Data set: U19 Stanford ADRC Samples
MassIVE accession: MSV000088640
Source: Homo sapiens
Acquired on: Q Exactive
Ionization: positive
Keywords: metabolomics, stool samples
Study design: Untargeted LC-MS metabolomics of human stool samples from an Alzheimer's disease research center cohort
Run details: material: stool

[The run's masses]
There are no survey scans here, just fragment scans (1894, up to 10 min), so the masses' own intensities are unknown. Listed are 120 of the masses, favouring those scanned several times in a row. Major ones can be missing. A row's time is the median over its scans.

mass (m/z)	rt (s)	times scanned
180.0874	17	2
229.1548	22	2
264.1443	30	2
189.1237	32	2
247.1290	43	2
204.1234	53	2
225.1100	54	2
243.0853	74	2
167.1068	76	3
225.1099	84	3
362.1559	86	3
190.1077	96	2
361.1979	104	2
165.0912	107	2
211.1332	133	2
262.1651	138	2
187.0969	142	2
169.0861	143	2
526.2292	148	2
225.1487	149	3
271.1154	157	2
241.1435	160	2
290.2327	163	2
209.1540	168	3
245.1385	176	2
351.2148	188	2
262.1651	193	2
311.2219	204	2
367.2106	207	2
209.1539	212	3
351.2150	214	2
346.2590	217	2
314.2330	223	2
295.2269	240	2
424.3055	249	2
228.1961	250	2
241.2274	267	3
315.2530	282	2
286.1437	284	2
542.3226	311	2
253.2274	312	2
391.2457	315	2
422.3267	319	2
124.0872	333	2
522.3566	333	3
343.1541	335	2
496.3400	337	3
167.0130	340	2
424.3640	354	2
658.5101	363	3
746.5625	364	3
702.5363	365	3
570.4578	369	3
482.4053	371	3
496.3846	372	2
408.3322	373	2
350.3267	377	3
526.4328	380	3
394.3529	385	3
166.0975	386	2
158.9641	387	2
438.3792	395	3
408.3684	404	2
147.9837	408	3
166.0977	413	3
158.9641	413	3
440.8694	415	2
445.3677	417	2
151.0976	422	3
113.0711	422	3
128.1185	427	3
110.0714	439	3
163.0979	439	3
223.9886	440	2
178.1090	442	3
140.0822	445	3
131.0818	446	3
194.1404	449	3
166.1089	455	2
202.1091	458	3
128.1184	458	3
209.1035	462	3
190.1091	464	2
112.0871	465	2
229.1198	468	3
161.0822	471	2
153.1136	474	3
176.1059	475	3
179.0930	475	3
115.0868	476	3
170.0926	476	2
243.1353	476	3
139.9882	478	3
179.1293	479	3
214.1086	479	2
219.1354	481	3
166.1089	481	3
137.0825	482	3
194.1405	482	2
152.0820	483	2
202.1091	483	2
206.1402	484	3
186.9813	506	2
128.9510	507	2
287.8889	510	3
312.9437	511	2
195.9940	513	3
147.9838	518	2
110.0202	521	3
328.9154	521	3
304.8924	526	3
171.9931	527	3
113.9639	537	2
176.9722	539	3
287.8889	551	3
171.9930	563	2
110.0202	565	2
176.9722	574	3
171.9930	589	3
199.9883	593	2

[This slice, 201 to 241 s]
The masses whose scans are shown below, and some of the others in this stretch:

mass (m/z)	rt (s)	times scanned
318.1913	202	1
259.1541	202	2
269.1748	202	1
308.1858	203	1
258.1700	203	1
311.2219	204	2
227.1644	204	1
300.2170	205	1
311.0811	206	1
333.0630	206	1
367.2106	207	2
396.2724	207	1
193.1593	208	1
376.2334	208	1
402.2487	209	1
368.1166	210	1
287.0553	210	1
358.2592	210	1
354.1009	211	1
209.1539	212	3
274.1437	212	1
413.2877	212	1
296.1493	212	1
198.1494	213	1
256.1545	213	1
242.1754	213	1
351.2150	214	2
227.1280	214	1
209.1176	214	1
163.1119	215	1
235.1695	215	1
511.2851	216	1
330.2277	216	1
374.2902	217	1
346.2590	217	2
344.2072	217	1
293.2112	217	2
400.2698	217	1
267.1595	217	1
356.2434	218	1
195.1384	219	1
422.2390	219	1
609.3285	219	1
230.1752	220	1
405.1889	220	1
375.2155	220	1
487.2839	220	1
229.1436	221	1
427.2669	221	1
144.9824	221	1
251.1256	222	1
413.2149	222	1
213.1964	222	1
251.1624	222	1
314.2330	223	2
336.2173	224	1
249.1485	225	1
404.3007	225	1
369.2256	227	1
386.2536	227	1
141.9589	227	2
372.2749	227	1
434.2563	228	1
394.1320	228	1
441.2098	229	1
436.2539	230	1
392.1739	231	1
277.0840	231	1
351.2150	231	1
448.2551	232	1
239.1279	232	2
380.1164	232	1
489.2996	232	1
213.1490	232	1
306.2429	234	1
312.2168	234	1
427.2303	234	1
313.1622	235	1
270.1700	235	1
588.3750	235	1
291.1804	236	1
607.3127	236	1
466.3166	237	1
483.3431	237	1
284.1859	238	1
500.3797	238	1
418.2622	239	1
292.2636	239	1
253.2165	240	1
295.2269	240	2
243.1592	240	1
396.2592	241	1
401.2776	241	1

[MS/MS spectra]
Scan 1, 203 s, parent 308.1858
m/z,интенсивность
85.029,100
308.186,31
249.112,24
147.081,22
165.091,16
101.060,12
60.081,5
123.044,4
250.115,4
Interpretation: Ion formula C17H26NO4+; adduct and structure open.
Peak formulas, by exact mass: m/z 308.186 C17H26NO4+ precursor; m/z 249.112 C14H17O4+; m/z 165.091 C10H13O2+; m/z 147.081 C10H11O+; m/z 123.044 C7H7O2+; m/z 101.060 C5H9O2+; m/z 85.029 C4H5O2+; m/z 60.081 C3H10N+

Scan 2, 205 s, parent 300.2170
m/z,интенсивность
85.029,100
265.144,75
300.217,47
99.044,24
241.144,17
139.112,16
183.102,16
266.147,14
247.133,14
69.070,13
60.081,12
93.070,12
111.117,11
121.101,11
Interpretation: Fragments are those of a acylcarnitine. Mass fits CAR 9:1, C16H29NO4, as [M+H]+.
Peak formulas, by exact mass: m/z 300.217 C16H30NO4+ precursor; m/z 241.144 C13H21O4+; m/z 183.102 C10H15O3+; m/z 139.112 C9H15O+; m/z 121.101 C9H13+; m/z 111.117 C8H15+; m/z 99.044 C5H7O2+; m/z 93.070 C7H9+; m/z 85.029 C4H5O2+; m/z 69.070 C5H9+; m/z 60.081 C3H10N+

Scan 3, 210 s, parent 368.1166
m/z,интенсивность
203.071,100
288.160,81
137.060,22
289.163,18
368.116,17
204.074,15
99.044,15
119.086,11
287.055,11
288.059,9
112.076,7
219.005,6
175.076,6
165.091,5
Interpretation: C17H22NO6S+; most likely C17H21NO6S as [M+H]+. No structure assigned.
Peak formulas, by exact mass: m/z 368.116 C17H22NO6S+ precursor; m/z 288.160 C17H22NO3+; m/z 203.071 C12H11O3+; m/z 175.076 C11H11O2+; m/z 165.091 C10H13O2+; m/z 137.060 C8H9O2+; m/z 119.086 C9H11+; m/z 112.076 C6H10NO+; m/z 99.044 C5H7O2+
Chance of each structure for C17H21NO6S [M+H]+: COc1cc(C=CC=CC(=O)N2CCCCC2)ccc1OS(=O)(=O)O (in silico) (21%); other (79%)

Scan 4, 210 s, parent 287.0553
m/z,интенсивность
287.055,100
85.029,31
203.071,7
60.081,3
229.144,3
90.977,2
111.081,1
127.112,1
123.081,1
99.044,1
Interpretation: Tentative composition C15H11O6+.
Peak formulas, by exact mass: m/z 287.055 C15H11O6+ precursor; m/z 203.071 C12H11O3+; m/z 85.029 C4H5O2+

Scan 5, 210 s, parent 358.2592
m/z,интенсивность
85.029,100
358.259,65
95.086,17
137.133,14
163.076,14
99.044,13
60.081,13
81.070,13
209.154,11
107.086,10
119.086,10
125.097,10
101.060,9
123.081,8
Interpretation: Level 3: CAR 12:1;O | C19H35NO5 | [M+H]+.
Peak formulas, by exact mass: m/z 358.259 C19H36NO5+ precursor; m/z 209.154 C13H21O2+; m/z 163.076 C10H11O2+; m/z 137.133 C10H17+; m/z 125.097 C8H13O+; m/z 123.081 C8H11O+; m/z 119.086 C9H11+; m/z 107.086 C8H11+; m/z 101.060 C5H9O2+; m/z 99.044 C5H7O2+; m/z 95.086 C7H11+; m/z 85.029 C4H5O2+; m/z 81.070 C6H9+; m/z 60.081 C3H10N+

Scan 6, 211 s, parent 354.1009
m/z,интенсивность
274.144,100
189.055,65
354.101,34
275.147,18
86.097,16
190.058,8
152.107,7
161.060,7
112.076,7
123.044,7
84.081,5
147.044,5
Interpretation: C16H20NO6S+; most likely C16H19NO6S as [M+H]+. No structure assigned.
Peak formulas, by exact mass: m/z 354.101 C16H20NO6S+ precursor; m/z 274.144 C16H20NO3+; m/z 189.055 C11H9O3+; m/z 161.060 C10H9O2+; m/z 152.107 C9H14NO+; m/z 147.044 C9H7O2+; m/z 123.044 C7H7O2+; m/z 112.076 C6H10NO+; m/z 86.097 C5H12N+; m/z 84.081 C5H10N+
Chance of each structure for C16H19NO6S [M+H]+: O=C(C=CC=Cc1ccc(O)c(OS(=O)(=O)O)c1)N1CCCCC1 (in silico) (8%); O=C(C=CC=Cc1ccc(OS(=O)(=O)O)c(O)c1)N1CCCCC1 (in silico) (7%); other (85%)

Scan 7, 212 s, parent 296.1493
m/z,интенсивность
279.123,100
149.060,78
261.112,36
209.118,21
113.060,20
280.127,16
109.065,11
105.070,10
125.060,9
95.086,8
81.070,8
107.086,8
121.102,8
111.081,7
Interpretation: C15H22NO5+; most likely C15H18O5 as [M+NH4]+. No structure assigned.
Peak formulas, by exact mass: m/z 279.123 C15H19O5+; m/z 261.112 C15H17O4+; m/z 209.118 C12H17O3+; m/z 149.060 C9H9O2+; m/z 125.060 C7H9O2+; m/z 121.102 C9H13+; m/z 113.060 C6H9O2+; m/z 111.081 C7H11O+; m/z 109.065 C7H9O+; m/z 107.086 C8H11+; m/z 105.070 C8H9+; m/z 95.086 C7H11+; m/z 81.070 C6H9+

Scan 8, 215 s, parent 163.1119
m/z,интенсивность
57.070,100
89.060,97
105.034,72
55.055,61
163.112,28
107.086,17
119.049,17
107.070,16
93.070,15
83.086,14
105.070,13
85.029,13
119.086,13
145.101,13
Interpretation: Ion formula C11H15O+; adduct and structure open.
Peak formulas, by exact mass: m/z 163.112 C11H15O+ precursor; m/z 145.101 C11H13+; m/z 119.086 C9H11+; m/z 119.049 C8H7O+; m/z 107.086 C8H11+; m/z 105.070 C8H9+; m/z 105.034 C7H5O+; m/z 93.070 C7H9+; m/z 83.086 C6H11+; m/z 57.070 C4H9+; m/z 55.055 C4H7+

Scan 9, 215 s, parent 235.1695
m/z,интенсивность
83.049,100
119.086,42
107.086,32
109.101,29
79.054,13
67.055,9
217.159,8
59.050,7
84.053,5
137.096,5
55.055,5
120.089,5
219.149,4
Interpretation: Ion formula C15H23O2+; adduct and structure open. Class: Prenol lipids.
Peak formulas, by exact mass: m/z 217.159 C15H21O+; m/z 137.096 C9H13O+; m/z 119.086 C9H11+; m/z 109.101 C8H13+; m/z 107.086 C8H11+; m/z 83.049 C5H7O+; m/z 79.054 C6H7+; m/z 67.055 C5H7+; m/z 59.050 C3H7O+; m/z 55.055 C4H7+

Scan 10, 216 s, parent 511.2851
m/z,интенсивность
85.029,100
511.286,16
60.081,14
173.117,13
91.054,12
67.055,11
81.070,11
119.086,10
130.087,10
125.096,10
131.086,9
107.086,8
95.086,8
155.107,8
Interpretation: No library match. Formula candidates: C22H43N2O11+, score 0.08. By mass alone: 173.117 C9H17O3+, 155.107 C9H15O2+, 131.086 C10H11+, 130.087 C6H12NO2+, 125.096 C8H13O+, 119.086 C9H11+, 107.086 C8H11+, 95.086 C7H11+, 91.054 C7H7+, 85.029 C4H5O2+, 81.070 C6H9+, 67.055 C5H7+, 60.081 C3H10N+.

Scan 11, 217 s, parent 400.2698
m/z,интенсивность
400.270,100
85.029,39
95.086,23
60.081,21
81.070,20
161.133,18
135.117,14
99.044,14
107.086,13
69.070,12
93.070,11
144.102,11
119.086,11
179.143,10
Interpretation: CAR 14:2;O2, C21H37NO6, [M+H]+; acylcarnitine by its class-specific fragments. The places of the oxygens and of any double bond are not determined.
Peak formulas, by exact mass: m/z 400.270 C21H38NO6+ precursor; m/z 179.143 C12H19O+; m/z 161.133 C12H17+; m/z 144.102 C7H14NO2+; m/z 135.117 C10H15+; m/z 119.086 C9H11+; m/z 107.086 C8H11+; m/z 99.044 C5H7O2+; m/z 95.086 C7H11+; m/z 93.070 C7H9+; m/z 85.029 C4H5O2+; m/z 81.070 C6H9+; m/z 69.070 C5H9+; m/z 60.081 C3H10N+

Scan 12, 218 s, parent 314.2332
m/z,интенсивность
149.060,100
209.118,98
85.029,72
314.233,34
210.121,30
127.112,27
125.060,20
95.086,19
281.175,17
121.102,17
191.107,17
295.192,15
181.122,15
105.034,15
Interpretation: Lipid: CAR 10:1 (C17H31NO4, [M+H]+).
Peak formulas, by exact mass: m/z 314.233 C17H32NO4+ precursor; m/z 181.122 C11H17O2+; m/z 149.060 C9H9O2+; m/z 127.112 C8H15O+; m/z 125.060 C7H9O2+; m/z 121.102 C9H13+; m/z 105.034 C7H5O+; m/z 95.086 C7H11+; m/z 85.029 C4H5O2+

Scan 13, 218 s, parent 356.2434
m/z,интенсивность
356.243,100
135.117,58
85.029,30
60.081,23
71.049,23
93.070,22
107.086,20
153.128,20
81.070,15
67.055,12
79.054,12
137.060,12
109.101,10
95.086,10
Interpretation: Fragments are those of a acylcarnitine. Mass fits CAR 12:2;O, C19H33NO5, as [M+H]+.
Peak formulas, by exact mass: m/z 356.243 C19H34NO5+ precursor; m/z 153.128 C10H17O+; m/z 137.060 C8H9O2+; m/z 135.117 C10H15+; m/z 109.101 C8H13+; m/z 107.086 C8H11+; m/z 95.086 C7H11+; m/z 93.070 C7H9+; m/z 85.029 C4H5O2+; m/z 81.070 C6H9+; m/z 79.054 C6H7+; m/z 71.049 C4H7O+; m/z 67.055 C5H7+; m/z 60.081 C3H10N+

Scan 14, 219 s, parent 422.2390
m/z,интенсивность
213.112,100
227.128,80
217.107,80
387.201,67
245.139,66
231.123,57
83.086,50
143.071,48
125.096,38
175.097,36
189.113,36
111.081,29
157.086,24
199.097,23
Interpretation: Tentative composition C19H36NO9+.
Peak formulas, by exact mass: m/z 387.201 C19H31O8+; m/z 245.139 C12H21O5+; m/z 231.123 C11H19O5+; m/z 227.128 C12H19O4+; m/z 217.107 C10H17O5+; m/z 213.112 C11H17O4+; m/z 199.097 C10H15O4+; m/z 189.113 C9H17O4+; m/z 175.097 C8H15O4+; m/z 157.086 C8H13O3+; m/z 143.071 C7H11O3+; m/z 125.096 C8H13O+; m/z 111.081 C7H11O+; m/z 83.086 C6H11+

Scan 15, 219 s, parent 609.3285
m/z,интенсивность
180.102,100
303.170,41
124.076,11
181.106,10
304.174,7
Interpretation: Tentative composition C33H45N4O7+. Class: Tetrapyrroles and derivatives.
Peak formulas, by exact mass: m/z 303.170 C17H23N2O3+; m/z 180.102 C10H14NO2+; m/z 124.076 C7H10NO+

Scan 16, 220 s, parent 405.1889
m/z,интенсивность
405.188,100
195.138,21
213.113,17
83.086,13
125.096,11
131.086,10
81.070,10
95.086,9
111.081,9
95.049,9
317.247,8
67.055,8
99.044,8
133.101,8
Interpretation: Tentative composition C20H30NaO7+.
Peak formulas, by exact mass: m/z 405.188 C20H30NaO7+ precursor; m/z 213.113 C11H17O4+; m/z 195.138 C12H19O2+; m/z 133.101 C10H13+; m/z 131.086 C10H11+; m/z 125.096 C8H13O+; m/z 111.081 C7H11O+; m/z 99.044 C5H7O2+; m/z 95.086 C7H11+; m/z 95.049 C6H7O+; m/z 83.086 C6H11+; m/z 81.070 C6H9+; m/z 67.055 C5H7+

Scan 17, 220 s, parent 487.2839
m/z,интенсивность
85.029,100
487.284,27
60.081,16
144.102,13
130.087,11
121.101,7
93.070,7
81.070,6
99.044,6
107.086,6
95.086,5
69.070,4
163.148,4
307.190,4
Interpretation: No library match. Formula candidates: C24H43N2O6S+, score 0.71. Under C24H43N2O6S+: assigned ions: 307.190 C18H27O4+, 163.148 C12H19+, 144.102 C7H14NO2+, 130.087 C6H12NO2+, 121.101 C9H13+, 107.086 C8H11+, 99.044 C5H7O2+, 95.086 C7H11+, 93.070 C7H9+, 85.029 C4H5O2+, 81.070 C6H9+, 69.070 C5H9+, 60.081 C3H10N+.

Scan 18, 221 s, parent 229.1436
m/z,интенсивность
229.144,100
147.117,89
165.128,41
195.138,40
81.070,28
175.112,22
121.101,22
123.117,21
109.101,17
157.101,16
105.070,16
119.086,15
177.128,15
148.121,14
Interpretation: [M+H]+ of C12H20O4. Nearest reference: FA 12:2;O2; the fit is partial. Belongs to fatty acid.
Peak formulas, by exact mass: m/z 229.144 C12H21O4+ precursor; m/z 175.112 C12H15O+; m/z 165.128 C11H17O+; m/z 157.101 C12H13+; m/z 147.117 C11H15+; m/z 123.117 C9H15+; m/z 121.101 C9H13+; m/z 119.086 C9H11+; m/z 109.101 C8H13+; m/z 105.070 C8H9+; m/z 81.070 C6H9+

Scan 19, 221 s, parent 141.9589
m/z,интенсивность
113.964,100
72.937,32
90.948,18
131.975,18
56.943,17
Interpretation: Likely inorganic or metal-containing ion.

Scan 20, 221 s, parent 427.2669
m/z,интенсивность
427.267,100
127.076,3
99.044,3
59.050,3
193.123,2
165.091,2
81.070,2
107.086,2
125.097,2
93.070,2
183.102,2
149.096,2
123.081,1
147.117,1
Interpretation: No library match. Formula candidates: C21H40NaO7+, score 0.12. By mass alone: 165.091 C10H13O2+, 149.096 C10H13O+, 147.117 C11H15+, 127.076 C7H11O2+, 125.097 C8H13O+, 123.081 C8H11O+, 107.086 C8H11+, 99.044 C5H7O2+, 93.070 C7H9+, 81.070 C6H9+, 59.050 C3H7O+.

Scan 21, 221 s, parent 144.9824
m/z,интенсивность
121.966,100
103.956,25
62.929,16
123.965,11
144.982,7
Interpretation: Likely inorganic or metal-containing ion.

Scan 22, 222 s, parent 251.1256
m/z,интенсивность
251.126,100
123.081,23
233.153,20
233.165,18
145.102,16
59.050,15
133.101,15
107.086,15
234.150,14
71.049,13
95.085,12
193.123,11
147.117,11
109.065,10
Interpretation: Appears at about the same time as scan 18, and the two masses fit one molecule, C12H20O4, as [M+H]+ there and [M+Na]+ here. A weak lead: FA 12:2;O2, C12H20O4, [M+Na]+. Another ion of the same compound would help confirm this.
Peak formulas, by exact mass: m/z 251.126 C12H20NaO4+ precursor; m/z 193.123 C12H17O2+; m/z 147.117 C11H15+; m/z 145.102 C11H13+; m/z 133.101 C10H13+; m/z 123.081 C8H11O+; m/z 109.065 C7H9O+; m/z 107.086 C8H11+; m/z 95.085 C7H11+; m/z 71.049 C4H7O+; m/z 59.050 C3H7O+

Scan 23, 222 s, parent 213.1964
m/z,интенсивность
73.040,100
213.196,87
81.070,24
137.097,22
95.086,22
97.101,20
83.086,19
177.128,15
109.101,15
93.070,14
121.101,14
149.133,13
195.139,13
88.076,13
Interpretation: C12H25N2O+; most likely C12H24N2O as [M+H]+. No structure assigned.
Peak formulas, by exact mass: m/z 213.196 C12H25N2O+ precursor; m/z 149.133 C11H17+; m/z 121.101 C9H13+; m/z 109.101 C8H13+; m/z 97.101 C7H13+; m/z 95.086 C7H11+; m/z 93.070 C7H9+; m/z 88.076 C4H10NO+; m/z 83.086 C6H11+; m/z 81.070 C6H9+; m/z 73.040 C2H5N2O+
Chance of each structure for C12H24N2O [M+H]+: C=CCCCCCCCCCNC(N)=O (in silico) (20%); other (80%)

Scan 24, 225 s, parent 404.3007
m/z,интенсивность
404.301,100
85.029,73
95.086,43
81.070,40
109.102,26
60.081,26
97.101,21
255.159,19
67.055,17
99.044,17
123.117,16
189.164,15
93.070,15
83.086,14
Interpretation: Fragments are those of a acylcarnitine. Mass fits CAR 14:0;O2, C21H41NO6, as [M+H]+.
Peak formulas, by exact mass: m/z 404.301 C21H42NO6+ precursor; m/z 189.164 C14H21+; m/z 123.117 C9H15+; m/z 109.102 C8H13+; m/z 99.044 C5H7O2+; m/z 97.101 C7H13+; m/z 95.086 C7H11+; m/z 93.070 C7H9+; m/z 85.029 C4H5O2+; m/z 83.086 C6H11+; m/z 81.070 C6H9+; m/z 67.055 C5H7+; m/z 60.081 C3H10N+

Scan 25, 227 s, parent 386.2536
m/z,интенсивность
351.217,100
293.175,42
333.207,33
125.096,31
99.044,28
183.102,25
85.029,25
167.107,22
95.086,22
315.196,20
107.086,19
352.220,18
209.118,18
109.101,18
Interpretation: C20H36NO6+; most likely C20H32O6 as [M+NH4]+. No structure assigned.
Peak formulas, by exact mass: m/z 351.217 C20H31O5+; m/z 333.207 C20H29O4+; m/z 315.196 C20H27O3+; m/z 293.175 C17H25O4+; m/z 209.118 C12H17O3+; m/z 183.102 C10H15O3+; m/z 167.107 C10H15O2+; m/z 125.096 C8H13O+; m/z 109.101 C8H13+; m/z 107.086 C8H11+; m/z 99.044 C5H7O2+; m/z 95.086 C7H11+; m/z 85.029 C4H5O2+

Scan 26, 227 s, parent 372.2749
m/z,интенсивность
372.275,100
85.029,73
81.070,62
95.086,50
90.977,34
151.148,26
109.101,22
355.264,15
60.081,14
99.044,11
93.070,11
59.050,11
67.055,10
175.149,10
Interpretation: [M+H]+ of CAR 13:1;O, C20H37NO5 (rule-based lipid annotation). Only the carbons, unsaturation and extra oxygens of the chain are known.
Peak formulas, by exact mass: m/z 372.275 C20H38NO5+ precursor; m/z 175.149 C13H19+; m/z 151.148 C11H19+; m/z 109.101 C8H13+; m/z 99.044 C5H7O2+; m/z 95.086 C7H11+; m/z 93.070 C7H9+; m/z 85.029 C4H5O2+; m/z 81.070 C6H9+; m/z 67.055 C5H7+; m/z 60.081 C3H10N+; m/z 59.050 C3H7O+

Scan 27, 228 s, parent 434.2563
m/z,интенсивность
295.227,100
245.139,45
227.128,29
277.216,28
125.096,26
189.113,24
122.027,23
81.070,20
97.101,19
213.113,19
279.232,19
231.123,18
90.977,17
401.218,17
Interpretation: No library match. Formula candidates: C21H40NO6S+, score 0.26. By mass alone: 125.096 C8H13O+, 97.101 C7H13+, 81.070 C6H9+.

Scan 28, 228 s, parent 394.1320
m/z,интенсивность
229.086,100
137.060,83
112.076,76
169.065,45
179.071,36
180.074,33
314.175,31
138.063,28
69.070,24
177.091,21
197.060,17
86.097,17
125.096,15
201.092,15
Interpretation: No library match. Formula candidates: C19H24NO6S+, score 0.34. Neutral losses: SO3 to 314.175. By mass alone: 137.060 C8H9O2+, 125.096 C8H13O+, 112.076 C6H10NO+, 86.097 C5H12N+, 69.070 C5H9+.

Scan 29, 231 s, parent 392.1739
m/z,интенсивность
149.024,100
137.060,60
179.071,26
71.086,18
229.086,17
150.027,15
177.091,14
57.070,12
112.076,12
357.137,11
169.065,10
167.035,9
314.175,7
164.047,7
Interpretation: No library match. Formula candidates: C17H30NO7S+, score 0.46; C20H27ClN3O3+, score 0.16. Neutral losses: H2O + NH3 to 357.137. By mass alone: 137.060 C8H9O2+, 112.076 C6H10NO+, 71.086 C5H11+, 57.070 C4H9+.

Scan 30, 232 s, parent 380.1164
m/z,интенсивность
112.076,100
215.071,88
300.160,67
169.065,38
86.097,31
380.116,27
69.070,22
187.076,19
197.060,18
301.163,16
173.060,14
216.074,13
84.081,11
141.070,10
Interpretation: C18H22NO6S+; most likely C18H21NO6S as [M+H]+. No structure assigned.
Peak formulas, by exact mass: m/z 380.116 C18H22NO6S+ precursor; m/z 300.160 C18H22NO3+; m/z 215.071 C13H11O3+; m/z 197.060 C13H9O2+; m/z 187.076 C12H11O2+; m/z 173.060 C11H9O2+; m/z 169.065 C12H9O+; m/z 141.070 C11H9+; m/z 112.076 C6H10NO+; m/z 86.097 C5H12N+; m/z 84.081 C5H10N+; m/z 69.070 C5H9+
Chance of each structure for C18H21NO6S [M+H]+: O=C(C=CC=CC=Cc1ccc(OS(=O)(=O)O)c(O)c1)N1CCCCC1 (in silico) (5%); O=C(C=CC=CC=Cc1ccc(O)c(OS(=O)(=O)O)c1)N1CCCCC1 (in silico) (5%); other (90%)

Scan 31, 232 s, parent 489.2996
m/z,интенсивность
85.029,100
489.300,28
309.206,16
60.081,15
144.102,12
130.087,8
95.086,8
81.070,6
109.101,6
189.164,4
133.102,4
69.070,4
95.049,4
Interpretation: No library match. Formula candidates: C24H45N2O6S+, score 0.33. By mass alone: 144.102 C7H14NO2+, 130.087 C6H12NO2+, 109.101 C8H13+, 95.086 C7H11+, 85.029 C4H5O2+, 81.070 C6H9+, 60.081 C3H10N+.

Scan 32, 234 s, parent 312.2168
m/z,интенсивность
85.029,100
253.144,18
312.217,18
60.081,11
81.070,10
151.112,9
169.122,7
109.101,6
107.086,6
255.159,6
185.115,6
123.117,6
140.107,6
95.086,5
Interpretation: Lipid: CAR 10:2 (C17H29NO4, [M+H]+). The chain is known only by its carbons and double bonds.
Peak formulas, by exact mass: m/z 312.217 C17H30NO4+ precursor; m/z 255.159 C14H23O4+; m/z 253.144 C14H21O4+; m/z 169.122 C10H17O2+; m/z 151.112 C10H15O+; m/z 140.107 C8H14NO+; m/z 123.117 C9H15+; m/z 109.101 C8H13+; m/z 107.086 C8H11+; m/z 95.086 C7H11+; m/z 85.029 C4H5O2+; m/z 81.070 C6H9+; m/z 60.081 C3H10N+

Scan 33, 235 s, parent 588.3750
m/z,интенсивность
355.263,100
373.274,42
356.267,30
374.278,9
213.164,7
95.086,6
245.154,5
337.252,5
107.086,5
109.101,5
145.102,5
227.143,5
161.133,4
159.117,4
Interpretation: C30H54NO10+; most likely C30H50O10 as [M+NH4]+. No structure assigned. Much of the strong signal is not assigned to this ion.

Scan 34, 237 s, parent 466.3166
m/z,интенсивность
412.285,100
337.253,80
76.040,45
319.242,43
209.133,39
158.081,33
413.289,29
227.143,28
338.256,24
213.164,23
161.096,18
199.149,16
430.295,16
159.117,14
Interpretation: C26H43NO6, seen as [M+H]+. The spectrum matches glycocholic acid, CC(CCC(=O)NCC(=O)O)C1CCC2C3C(O)CC4CC(O)CCC4(C)C3CC(O)C12C (MSI level 2).
Peak formulas, by exact mass: m/z 430.295 C26H40NO4+; m/z 412.285 C26H38NO3+; m/z 337.253 C24H33O+; m/z 319.242 C24H31+; m/z 227.143 C16H19O+; m/z 213.164 C16H21+; m/z 209.133 C16H17+; m/z 199.149 C15H19+; m/z 159.117 C12H15+; m/z 158.081 C7H12NO3+ (*C(C)CCC(=O)NCC(=O)O); m/z 76.040 C2H6NO2+

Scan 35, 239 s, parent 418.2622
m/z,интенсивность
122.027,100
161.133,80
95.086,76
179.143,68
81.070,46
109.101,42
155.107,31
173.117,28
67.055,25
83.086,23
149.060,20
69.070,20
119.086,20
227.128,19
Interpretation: C21H40NO5S+; most likely C21H39NO5S as [M+H]+. No structure assigned.
Peak formulas, by exact mass: m/z 227.128 C12H19O4+; m/z 179.143 C12H19O+; m/z 173.117 C9H17O3+; m/z 161.133 C12H17+; m/z 155.107 C9H15O2+; m/z 149.060 C9H9O2+; m/z 122.027 C3H8NO2S+; m/z 119.086 C9H11+; m/z 109.101 C8H13+; m/z 95.086 C7H11+; m/z 83.086 C6H11+; m/z 81.070 C6H9+; m/z 69.070 C5H9+; m/z 67.055 C5H7+

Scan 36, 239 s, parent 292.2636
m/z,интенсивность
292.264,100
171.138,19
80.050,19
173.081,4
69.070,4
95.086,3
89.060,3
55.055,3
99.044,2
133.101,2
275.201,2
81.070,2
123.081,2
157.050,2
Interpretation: Ion formula C19H34NO+; adduct and structure open.
Peak formulas, by exact mass: m/z 292.264 C19H34NO+ precursor; m/z 133.101 C10H13+; m/z 123.081 C8H11O+; m/z 95.086 C7H11+; m/z 81.070 C6H9+; m/z 80.050 C5H6N+; m/z 69.070 C5H9+; m/z 55.055 C4H7+

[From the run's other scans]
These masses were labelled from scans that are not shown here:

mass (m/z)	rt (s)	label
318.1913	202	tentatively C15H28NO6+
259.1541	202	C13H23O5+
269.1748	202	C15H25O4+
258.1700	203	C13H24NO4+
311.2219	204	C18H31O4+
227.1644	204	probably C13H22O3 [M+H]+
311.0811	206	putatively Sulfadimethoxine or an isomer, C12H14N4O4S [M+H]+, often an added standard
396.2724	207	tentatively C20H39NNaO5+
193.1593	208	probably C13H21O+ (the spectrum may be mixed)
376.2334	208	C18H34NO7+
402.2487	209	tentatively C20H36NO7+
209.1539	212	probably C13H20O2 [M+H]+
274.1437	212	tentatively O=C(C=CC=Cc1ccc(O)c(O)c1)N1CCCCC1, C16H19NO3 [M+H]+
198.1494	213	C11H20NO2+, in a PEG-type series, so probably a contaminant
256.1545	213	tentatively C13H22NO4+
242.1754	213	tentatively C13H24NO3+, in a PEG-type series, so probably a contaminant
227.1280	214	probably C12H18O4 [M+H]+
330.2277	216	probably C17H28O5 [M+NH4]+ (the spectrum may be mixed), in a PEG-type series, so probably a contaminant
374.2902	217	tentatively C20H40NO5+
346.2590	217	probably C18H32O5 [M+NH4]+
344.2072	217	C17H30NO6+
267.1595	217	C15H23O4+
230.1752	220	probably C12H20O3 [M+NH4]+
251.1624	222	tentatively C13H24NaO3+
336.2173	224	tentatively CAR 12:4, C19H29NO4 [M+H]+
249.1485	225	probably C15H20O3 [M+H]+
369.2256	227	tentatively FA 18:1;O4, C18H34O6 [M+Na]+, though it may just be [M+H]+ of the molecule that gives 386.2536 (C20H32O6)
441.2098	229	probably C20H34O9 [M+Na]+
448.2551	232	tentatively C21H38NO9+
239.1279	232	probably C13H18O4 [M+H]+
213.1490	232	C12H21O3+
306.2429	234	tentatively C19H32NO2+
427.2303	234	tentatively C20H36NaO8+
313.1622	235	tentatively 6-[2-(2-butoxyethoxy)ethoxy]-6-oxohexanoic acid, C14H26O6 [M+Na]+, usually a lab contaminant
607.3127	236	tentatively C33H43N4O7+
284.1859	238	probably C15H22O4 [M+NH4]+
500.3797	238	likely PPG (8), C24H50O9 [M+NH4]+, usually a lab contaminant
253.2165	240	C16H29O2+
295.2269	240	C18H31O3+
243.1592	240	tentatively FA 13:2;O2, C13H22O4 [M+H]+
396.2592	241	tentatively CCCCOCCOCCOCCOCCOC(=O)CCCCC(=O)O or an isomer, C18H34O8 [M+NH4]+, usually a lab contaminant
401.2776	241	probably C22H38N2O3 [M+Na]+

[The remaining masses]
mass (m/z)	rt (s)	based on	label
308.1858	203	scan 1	C17H26NO4+
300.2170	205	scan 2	CAR 9:1, C16H29NO4 [M+H]+
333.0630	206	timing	probably [M+Na]+ of the molecule that gives 311.0811 (putatively Sulfadimethoxine or an isomer), often an added standard
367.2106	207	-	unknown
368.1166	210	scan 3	probably C17H21NO6S [M+H]+
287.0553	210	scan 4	tentatively C15H11O6+
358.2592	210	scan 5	CAR 12:1;O, C19H35NO5 [M+H]+
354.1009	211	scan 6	probably C16H19NO6S [M+H]+
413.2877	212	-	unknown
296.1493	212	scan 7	probably C15H18O5 [M+NH4]+
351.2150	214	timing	probably [M+Na]+ of the molecule that gives 346.2590 (C18H32O5)
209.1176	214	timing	probably [M+H-H2O]+ of the molecule that gives 227.1280 (C12H18O4)
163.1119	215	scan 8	C11H15O+
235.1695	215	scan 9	C15H23O2+
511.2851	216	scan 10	unknown
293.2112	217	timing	probably [M+H-2H2O]+ of the molecule that gives 346.2590 (C18H32O5)
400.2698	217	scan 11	CAR 14:2;O2, C21H37NO6 [M+H]+
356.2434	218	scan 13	CAR 12:2;O, C19H33NO5 [M+H]+
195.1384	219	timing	probably [M+H-H2O]+ of the molecule that gives 230.1752 (C12H20O3)
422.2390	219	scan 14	tentatively C19H36NO9+
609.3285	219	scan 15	tentatively C33H45N4O7+
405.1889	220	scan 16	tentatively C20H30NaO7+
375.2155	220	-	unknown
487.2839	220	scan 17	unknown
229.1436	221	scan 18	tentatively FA 12:2;O2 or an isomer, C12H20O4 [M+H]+
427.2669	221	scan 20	unknown
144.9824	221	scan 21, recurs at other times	probably an inorganic or metal-containing ion (perhaps background, or a peak's tail)
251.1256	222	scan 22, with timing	probably [M+Na]+ of the molecule that gives 229.1436 (tentatively FA 12:2;O2 or an isomer)
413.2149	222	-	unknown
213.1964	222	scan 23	probably C12H24N2O [M+H]+
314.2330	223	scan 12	CAR 10:1, C17H31NO4 [M+H]+
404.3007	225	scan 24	CAR 14:0;O2, C21H41NO6 [M+H]+
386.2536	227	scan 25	probably C20H32O6 [M+NH4]+
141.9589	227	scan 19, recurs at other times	probably an inorganic or metal-containing ion (perhaps background, or a peak's tail)
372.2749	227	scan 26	CAR 13:1;O, C20H37NO5 [M+H]+
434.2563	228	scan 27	unknown
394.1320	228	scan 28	unknown
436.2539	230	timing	probably [M+NH4]+ of the molecule that gives 441.2098 (C20H34O9)
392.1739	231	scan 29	unknown
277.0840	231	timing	probably [M+K]+ of the molecule that gives 239.1279 (C13H18O4)
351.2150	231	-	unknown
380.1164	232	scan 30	probably C18H21NO6S [M+H]+
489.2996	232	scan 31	unknown
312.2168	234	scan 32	CAR 10:2, C17H29NO4 [M+H]+
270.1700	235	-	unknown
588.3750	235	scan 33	probably C30H50O10 [M+NH4]+ (the spectrum may be mixed)
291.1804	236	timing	probably [M+H]+ of the molecule that gives 313.1622 (C14H26O6), usually a lab contaminant
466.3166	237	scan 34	putatively glycocholic acid, C26H43NO6 [M+H]+
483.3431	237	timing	probably [M+NH4]+ of the molecule that gives 466.3166 (putatively glycocholic acid)
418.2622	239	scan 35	probably C21H39NO5S [M+H]+
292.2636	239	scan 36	C19H34NO+

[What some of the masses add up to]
- At 206 s, 2 masses probably come from one molecule, putatively Sulfadimethoxine or an isomer (C12H14N4O4S), often an added standard: 311.0811 [M+H]+ and 333.0630 [M+Na]+.
- At 214 s, 2 masses probably come from one molecule, C12H18O4: 227.1280 [M+H]+ and 209.1176 [M+H-H2O]+.
- At 217 s, 3 masses probably come from one molecule, C18H32O5: 346.2590 [M+NH4]+, 351.2150 [M+Na]+ and 293.2112 [M+H-2H2O]+.
- At 220 s, 2 masses probably come from one molecule, C12H20O3: 230.1752 [M+NH4]+ and 195.1384 [M+H-H2O]+.
- At 221 s, 2 masses probably come from one molecule, tentatively FA 12:2;O2 or an isomer (C12H20O4): 229.1436 [M+H]+ and 251.1256 [M+Na]+.
- At 229 s, 2 masses probably come from one molecule, C20H34O9: 441.2098 [M+Na]+ and 436.2539 [M+NH4]+.
- At 232 s, 2 masses probably come from one molecule, C13H18O4: 239.1279 [M+H]+ and 277.0840 [M+K]+.
- At 235 s, 2 masses probably come from one molecule, tentatively 6-[2-(2-butoxyethoxy)ethoxy]-6-oxohexanoic acid (C14H26O6), usually a lab contaminant: 313.1622 [M+Na]+ and 291.1804 [M+H]+.
- At 237 s, 2 masses probably come from one molecule, putatively glycocholic acid (C26H43NO6): 466.3166 [M+H]+ and 483.3431 [M+NH4]+.